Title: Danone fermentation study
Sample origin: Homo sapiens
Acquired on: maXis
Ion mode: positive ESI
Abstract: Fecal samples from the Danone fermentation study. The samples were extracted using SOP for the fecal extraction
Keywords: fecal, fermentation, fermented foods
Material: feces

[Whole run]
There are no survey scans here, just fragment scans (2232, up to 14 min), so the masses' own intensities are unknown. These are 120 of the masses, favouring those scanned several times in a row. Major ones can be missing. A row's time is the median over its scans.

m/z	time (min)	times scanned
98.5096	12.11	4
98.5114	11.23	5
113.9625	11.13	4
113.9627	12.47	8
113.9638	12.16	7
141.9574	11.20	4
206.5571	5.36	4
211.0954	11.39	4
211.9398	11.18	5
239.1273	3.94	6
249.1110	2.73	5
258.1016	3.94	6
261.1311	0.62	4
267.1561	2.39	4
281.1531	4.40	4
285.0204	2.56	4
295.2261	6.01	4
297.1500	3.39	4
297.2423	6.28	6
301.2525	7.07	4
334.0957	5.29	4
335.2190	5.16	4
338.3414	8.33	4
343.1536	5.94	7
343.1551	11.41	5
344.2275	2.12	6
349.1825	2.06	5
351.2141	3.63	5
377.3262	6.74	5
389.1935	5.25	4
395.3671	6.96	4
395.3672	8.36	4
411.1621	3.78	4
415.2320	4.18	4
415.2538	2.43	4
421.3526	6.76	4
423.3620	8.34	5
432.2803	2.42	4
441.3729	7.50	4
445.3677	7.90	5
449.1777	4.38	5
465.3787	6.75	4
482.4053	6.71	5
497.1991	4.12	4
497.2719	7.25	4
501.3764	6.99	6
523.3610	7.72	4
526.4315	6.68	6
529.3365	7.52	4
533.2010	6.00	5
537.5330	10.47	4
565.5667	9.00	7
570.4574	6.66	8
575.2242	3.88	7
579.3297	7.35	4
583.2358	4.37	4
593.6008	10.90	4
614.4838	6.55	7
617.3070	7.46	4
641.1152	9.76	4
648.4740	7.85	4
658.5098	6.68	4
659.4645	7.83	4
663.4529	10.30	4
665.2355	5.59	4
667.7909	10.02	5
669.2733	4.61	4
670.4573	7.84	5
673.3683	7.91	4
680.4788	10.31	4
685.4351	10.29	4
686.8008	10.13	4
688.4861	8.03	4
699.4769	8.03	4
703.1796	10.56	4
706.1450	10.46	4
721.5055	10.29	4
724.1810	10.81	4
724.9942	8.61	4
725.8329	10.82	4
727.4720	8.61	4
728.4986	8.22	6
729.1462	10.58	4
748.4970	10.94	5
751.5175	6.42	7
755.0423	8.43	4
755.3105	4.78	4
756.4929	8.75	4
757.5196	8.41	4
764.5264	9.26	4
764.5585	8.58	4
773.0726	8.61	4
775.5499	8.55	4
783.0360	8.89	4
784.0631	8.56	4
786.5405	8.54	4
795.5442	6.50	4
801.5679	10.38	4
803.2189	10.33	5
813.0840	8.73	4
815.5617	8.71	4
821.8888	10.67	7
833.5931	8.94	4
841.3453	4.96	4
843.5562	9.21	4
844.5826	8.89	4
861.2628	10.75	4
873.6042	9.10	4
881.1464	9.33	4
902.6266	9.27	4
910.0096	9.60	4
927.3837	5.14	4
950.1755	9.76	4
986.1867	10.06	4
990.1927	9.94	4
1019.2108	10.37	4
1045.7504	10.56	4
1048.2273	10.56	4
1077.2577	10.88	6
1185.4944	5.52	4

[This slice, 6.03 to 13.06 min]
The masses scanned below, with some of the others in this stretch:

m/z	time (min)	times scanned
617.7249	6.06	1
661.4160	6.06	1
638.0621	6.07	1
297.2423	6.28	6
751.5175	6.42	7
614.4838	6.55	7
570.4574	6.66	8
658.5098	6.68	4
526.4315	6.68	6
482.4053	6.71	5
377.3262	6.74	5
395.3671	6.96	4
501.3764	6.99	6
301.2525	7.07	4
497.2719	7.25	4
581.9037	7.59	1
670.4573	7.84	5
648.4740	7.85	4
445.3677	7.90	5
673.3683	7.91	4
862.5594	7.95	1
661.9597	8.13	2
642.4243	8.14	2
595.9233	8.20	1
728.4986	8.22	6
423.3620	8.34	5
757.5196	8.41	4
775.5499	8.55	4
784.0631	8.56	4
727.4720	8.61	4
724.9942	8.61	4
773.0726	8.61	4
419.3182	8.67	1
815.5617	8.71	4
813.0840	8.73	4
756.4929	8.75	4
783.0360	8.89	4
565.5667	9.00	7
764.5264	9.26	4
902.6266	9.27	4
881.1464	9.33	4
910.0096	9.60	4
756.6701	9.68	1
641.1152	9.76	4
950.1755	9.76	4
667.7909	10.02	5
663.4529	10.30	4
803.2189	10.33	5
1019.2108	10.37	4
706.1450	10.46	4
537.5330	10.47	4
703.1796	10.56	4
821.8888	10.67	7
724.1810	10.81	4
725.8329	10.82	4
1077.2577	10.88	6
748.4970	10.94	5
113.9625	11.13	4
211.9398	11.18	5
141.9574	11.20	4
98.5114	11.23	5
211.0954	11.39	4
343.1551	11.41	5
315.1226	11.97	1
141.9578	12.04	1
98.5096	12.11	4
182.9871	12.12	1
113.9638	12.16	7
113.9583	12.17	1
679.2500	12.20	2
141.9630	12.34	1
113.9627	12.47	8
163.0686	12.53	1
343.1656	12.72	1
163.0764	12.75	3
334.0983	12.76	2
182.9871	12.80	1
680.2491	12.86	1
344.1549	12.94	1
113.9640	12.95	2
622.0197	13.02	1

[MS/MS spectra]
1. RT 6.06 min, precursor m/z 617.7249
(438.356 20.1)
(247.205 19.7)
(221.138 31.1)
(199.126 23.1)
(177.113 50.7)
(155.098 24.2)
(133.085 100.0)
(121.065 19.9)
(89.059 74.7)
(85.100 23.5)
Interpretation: Small ions: 121.065 C8H9O+, 89.059 C4H9O2+. Possible markers: 89.059 (polyethylene glycol unit). No formula scored well. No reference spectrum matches.

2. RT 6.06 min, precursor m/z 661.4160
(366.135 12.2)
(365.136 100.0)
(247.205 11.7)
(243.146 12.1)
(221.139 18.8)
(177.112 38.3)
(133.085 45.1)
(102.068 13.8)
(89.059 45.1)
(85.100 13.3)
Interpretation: Ion formula probably C34H61O12+. Estimated probability 0.56.
Peak assignments:
247.205: C17H27O+
221.139: C10H21O5+
177.112: C8H17O4+
133.085: C6H13O3+
89.059: C4H9O2+
85.100: C6H13+

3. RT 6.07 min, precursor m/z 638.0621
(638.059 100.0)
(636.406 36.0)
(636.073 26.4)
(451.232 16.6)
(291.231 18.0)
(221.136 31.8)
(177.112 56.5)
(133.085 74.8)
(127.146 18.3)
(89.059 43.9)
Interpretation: No formula scored well. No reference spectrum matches.

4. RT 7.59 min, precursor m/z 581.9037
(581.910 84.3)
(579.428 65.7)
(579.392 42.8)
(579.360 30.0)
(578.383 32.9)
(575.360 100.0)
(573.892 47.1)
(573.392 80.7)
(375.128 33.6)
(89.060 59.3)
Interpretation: Small ions: 89.060 C4H9O2+. Possible markers: 89.060 (polyethylene glycol unit). No formula scored well. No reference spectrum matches.

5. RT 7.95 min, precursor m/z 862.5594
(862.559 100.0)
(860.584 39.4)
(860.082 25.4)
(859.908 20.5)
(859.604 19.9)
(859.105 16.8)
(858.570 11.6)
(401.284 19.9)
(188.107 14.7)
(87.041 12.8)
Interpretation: No formula scored well. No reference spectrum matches.

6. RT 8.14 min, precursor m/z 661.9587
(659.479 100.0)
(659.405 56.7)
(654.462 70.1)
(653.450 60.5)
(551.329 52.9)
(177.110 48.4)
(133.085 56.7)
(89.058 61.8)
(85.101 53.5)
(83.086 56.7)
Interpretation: Small ions: 85.101 C6H13+, 83.086 C6H11+. No formula scored well. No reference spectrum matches.

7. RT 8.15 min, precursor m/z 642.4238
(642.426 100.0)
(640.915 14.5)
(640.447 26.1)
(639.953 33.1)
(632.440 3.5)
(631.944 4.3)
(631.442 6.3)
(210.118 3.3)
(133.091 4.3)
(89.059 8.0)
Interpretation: Small ions: 89.059 C4H9O2+. Possible markers: 89.059 (polyethylene glycol unit). No formula scored well. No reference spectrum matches.

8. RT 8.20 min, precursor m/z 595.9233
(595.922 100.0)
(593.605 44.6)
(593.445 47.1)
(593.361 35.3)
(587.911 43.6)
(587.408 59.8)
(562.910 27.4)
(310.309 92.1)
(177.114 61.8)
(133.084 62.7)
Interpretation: No formula scored well. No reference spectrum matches.

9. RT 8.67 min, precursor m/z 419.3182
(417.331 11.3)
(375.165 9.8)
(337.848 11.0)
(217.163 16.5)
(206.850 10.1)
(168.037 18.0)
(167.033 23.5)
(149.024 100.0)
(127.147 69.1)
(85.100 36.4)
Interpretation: C26H43O4+; most likely C26H42O4 as [M+H]+. No structure assigned. Estimated probability 0.82. Class: Benzene and substituted derivatives. A better scan would help confirm this.
Peak assignments:
167.033: C8H7O4+
149.024: C8H5O3+
127.147: C9H19+
85.100: C6H13+
Chance of each structure for C26H42O4 [M+H]+:
Diisononyl phthalate, CC(C)CCCCCCOC(=O)c1ccccc1C(=O)OCCCCCCC(C)C (0.22)
bis(2-ethylheptyl) benzene-1,2-dicarboxylate, CCCCCC(CC)COC(=O)c1ccccc1C(=O)OCC(CC)CCCCC (0.03)
bis(3,4,4-trimethylhexyl) benzene-1,2-dicarboxylate, CCC(C)(C)C(C)CCOC(=O)c1ccccc1C(=O)OCCC(C)C(C)(C)CC (0.03)
Octyl decyl phthalate, CCCCCCCCCCOC(=O)c1ccccc1C(=O)OCCCCCCCC (0.03)
bis(4,5,5-trimethylhexyl) benzene-1,2-dicarboxylate, CC(CCCOC(=O)c1ccccc1C(=O)OCCCC(C)C(C)(C)C)C(C)(C)C (0.03)
something else (0.66)

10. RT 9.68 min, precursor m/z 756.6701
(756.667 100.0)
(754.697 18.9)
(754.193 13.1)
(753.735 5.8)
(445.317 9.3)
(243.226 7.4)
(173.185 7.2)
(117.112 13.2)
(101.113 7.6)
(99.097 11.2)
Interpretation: No formula scored well. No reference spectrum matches.

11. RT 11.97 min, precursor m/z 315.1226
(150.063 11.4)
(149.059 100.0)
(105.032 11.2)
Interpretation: Likely Diethylene glycol dibenzoate, O=C(OCCOCCOC(=O)c1ccccc1)c1ccccc1 or a close isomer (C18H18O5, [M+H]+). Estimated probability 0.89.
Peak assignments:
149.059: C9H9O2+ (loss of C9H10O3)
Chance of each structure for C18H18O5 [M+H]+:
Diethylene glycol dibenzoate, O=C(OCCOCCOC(=O)c1ccccc1)c1ccccc1 (0.42)
something else (0.58)

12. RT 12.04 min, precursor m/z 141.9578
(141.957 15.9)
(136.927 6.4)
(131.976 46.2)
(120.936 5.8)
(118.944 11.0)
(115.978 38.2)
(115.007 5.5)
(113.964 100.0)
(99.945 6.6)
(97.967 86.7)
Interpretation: Likely inorganic or metal-containing ion. Estimated probability 0.80.

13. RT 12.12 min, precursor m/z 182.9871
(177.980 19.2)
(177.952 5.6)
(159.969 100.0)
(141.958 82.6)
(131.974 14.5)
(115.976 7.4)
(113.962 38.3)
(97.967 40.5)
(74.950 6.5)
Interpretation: Likely inorganic or metal-containing ion. Estimated probability 0.80.

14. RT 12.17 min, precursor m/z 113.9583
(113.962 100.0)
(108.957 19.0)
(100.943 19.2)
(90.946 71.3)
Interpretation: Likely inorganic or metal-containing ion. A better scan would help confirm this. Estimated probability 0.64.

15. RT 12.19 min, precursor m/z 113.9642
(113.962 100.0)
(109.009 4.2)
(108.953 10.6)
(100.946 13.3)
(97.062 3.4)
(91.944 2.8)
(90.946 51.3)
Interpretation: Probably not a sample metabolite as such: iron adduct ion, FeC2H4NO+. Estimated probability 0.96.

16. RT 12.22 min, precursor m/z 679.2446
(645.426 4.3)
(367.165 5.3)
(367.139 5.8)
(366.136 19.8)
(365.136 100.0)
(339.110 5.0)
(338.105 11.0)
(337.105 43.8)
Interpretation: Ion formula probably C35H35N8O5S+. A better scan would help confirm this. Estimated probability 0.73.
Chance of each structure for C35H34N8O5S [M+H]+:
[C-]#[N+]C(=Cc1cc2c(s1)-c1ccc(N(C)CCOC(=O)NCc3ccc(COc4nc(N)nc5nc[nH]c45)cc3)cc1C2(C)C)C(=O)OC (0.19)
COC(=O)C(C#N)=Cc1cc2c(s1)-c1ccc(N(C)CCOC(=O)NCc3ccc(COc4nc(N)nc5nc[nH]c45)cc3)cc1C2(C)C (0.08)
something else (0.73)

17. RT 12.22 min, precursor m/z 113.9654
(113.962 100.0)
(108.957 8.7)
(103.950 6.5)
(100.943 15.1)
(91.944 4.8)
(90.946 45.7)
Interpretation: Likely inorganic or metal-containing ion. A better scan would help confirm this. Estimated probability 0.62.

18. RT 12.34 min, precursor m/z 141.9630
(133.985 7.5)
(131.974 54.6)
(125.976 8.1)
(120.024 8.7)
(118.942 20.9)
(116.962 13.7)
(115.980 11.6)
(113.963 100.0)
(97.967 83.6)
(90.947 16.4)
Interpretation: Likely inorganic or metal-containing ion. Estimated probability 0.80.

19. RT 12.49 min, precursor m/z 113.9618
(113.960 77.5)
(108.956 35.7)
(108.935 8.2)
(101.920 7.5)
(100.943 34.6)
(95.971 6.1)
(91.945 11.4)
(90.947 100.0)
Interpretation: Likely inorganic or metal-containing ion. A better scan would help confirm this. Estimated probability 0.56.

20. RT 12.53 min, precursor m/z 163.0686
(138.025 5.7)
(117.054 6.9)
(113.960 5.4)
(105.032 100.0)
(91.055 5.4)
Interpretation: No formula scored well. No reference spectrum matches.

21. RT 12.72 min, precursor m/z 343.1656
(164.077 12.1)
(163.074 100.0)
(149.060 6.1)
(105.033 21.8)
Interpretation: C19H23N2O4+; most likely C19H22N2O4 as [M+H]+. No structure assigned. A better scan would help confirm this. Estimated probability 0.75.
Peak assignments:
163.074: C10H11O2+ (loss of C9H12N2O2)
149.060: C9H9O2+ (loss of C10H14N2O2)
105.033: C7H5O+

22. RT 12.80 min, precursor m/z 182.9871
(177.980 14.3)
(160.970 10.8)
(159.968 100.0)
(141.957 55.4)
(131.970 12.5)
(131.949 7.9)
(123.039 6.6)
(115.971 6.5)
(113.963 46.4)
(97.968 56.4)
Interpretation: Likely inorganic or metal-containing ion. Estimated probability 0.80.

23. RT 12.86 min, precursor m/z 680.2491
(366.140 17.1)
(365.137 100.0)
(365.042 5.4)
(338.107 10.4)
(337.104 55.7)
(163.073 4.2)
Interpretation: Ion formula probably C35H35N8O5S+. The selected precursor is its M+1 isotope peak. Estimated probability 0.68.

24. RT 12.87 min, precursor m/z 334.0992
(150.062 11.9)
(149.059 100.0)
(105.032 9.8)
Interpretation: No formula scored well. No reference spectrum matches.

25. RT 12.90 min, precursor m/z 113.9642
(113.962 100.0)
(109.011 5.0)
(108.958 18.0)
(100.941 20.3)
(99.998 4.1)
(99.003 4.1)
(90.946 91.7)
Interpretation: Probably not a sample metabolite as such: iron adduct ion, FeC2H4NO+. Estimated probability 0.96.

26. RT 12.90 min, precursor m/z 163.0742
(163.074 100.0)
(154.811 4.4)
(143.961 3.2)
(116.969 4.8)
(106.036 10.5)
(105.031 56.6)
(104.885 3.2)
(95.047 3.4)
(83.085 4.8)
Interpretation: The ion is C10H11O2+. A better scan would help confirm this.

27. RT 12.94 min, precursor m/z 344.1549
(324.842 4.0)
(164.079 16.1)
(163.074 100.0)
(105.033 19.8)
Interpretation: Ion formula probably C20H23O5+. The selected precursor is its M+1 isotope peak. Estimated probability 0.60.

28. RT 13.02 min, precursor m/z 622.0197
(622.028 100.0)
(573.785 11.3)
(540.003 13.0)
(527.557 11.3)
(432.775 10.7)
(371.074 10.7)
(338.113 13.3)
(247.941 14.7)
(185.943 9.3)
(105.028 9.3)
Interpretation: Likely inorganic or metal-containing ion. Estimated probability 0.65.

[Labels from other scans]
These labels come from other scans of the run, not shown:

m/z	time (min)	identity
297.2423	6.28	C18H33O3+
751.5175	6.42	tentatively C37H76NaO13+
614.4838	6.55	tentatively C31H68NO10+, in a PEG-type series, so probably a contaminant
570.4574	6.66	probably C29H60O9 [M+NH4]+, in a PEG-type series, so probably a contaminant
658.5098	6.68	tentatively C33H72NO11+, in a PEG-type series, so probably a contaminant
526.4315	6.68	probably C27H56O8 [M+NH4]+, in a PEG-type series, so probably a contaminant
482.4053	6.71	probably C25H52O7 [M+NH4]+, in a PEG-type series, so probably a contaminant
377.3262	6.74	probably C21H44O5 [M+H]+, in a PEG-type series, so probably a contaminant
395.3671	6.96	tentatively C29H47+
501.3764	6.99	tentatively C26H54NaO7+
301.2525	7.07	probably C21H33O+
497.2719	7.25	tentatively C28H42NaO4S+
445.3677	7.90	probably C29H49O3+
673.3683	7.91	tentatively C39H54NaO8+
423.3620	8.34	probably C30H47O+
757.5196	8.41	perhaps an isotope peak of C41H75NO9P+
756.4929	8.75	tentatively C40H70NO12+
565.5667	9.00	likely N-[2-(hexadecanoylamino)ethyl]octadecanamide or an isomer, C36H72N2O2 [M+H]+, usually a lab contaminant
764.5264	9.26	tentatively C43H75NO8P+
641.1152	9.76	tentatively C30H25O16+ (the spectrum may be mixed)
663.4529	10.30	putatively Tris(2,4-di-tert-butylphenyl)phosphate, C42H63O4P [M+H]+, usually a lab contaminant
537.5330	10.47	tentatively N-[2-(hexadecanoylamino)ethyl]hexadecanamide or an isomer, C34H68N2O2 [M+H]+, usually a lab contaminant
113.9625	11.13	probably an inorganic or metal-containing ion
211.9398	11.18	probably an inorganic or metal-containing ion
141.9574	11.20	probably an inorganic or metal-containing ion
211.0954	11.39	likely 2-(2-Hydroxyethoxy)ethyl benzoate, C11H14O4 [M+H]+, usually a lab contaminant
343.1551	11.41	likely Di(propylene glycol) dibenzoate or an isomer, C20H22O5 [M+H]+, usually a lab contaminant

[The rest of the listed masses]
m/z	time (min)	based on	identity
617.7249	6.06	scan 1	unknown
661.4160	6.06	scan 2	tentatively C34H61O12+
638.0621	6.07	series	probably a PEG-type polymer or detergent, in a series 44.026 Da apart in neutral mass
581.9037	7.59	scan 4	unknown
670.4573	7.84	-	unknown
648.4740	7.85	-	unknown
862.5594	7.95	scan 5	unknown
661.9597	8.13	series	probably a PEG-type polymer or detergent, in a series 44.026 Da apart in neutral mass
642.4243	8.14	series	probably a PEG-type polymer or detergent, in a series 44.026 Da apart in neutral mass
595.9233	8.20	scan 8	unknown
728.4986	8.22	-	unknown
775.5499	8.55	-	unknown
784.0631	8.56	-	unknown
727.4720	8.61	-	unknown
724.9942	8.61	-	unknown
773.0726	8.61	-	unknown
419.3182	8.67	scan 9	probably C26H42O4 [M+H]+
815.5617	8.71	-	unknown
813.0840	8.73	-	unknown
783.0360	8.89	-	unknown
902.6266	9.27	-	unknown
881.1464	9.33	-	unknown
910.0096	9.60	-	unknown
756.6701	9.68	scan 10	unknown
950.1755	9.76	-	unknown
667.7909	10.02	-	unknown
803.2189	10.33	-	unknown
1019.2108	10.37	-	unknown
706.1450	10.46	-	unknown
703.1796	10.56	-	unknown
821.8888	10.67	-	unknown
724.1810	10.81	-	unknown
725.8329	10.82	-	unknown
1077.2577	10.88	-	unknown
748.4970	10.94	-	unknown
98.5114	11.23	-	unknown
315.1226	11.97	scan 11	likely Diethylene glycol dibenzoate or an isomer, C18H18O5 [M+H]+, usually a lab contaminant
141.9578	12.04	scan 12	probably an inorganic or metal-containing ion
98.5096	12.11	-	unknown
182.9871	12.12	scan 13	probably an inorganic or metal-containing ion
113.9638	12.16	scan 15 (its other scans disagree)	probably an iron adduct ion
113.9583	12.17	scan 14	probably an inorganic or metal-containing ion
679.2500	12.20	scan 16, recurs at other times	tentatively C35H35N8O5S+ (perhaps background, or a peak's tail)
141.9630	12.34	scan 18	probably an inorganic or metal-containing ion
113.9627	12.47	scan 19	probably an inorganic or metal-containing ion
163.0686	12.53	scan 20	unknown
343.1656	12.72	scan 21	probably C19H22N2O4 [M+H]+
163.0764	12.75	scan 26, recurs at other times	probably C10H11O2+ (perhaps background, or a peak's tail)
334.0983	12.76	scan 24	unknown
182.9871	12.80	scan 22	probably an inorganic or metal-containing ion
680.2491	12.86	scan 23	perhaps an isotope peak of C35H35N8O5S+
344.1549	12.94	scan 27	perhaps an isotope peak of C20H23O5+
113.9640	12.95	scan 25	probably an iron adduct ion
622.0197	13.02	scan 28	probably an inorganic or metal-containing ion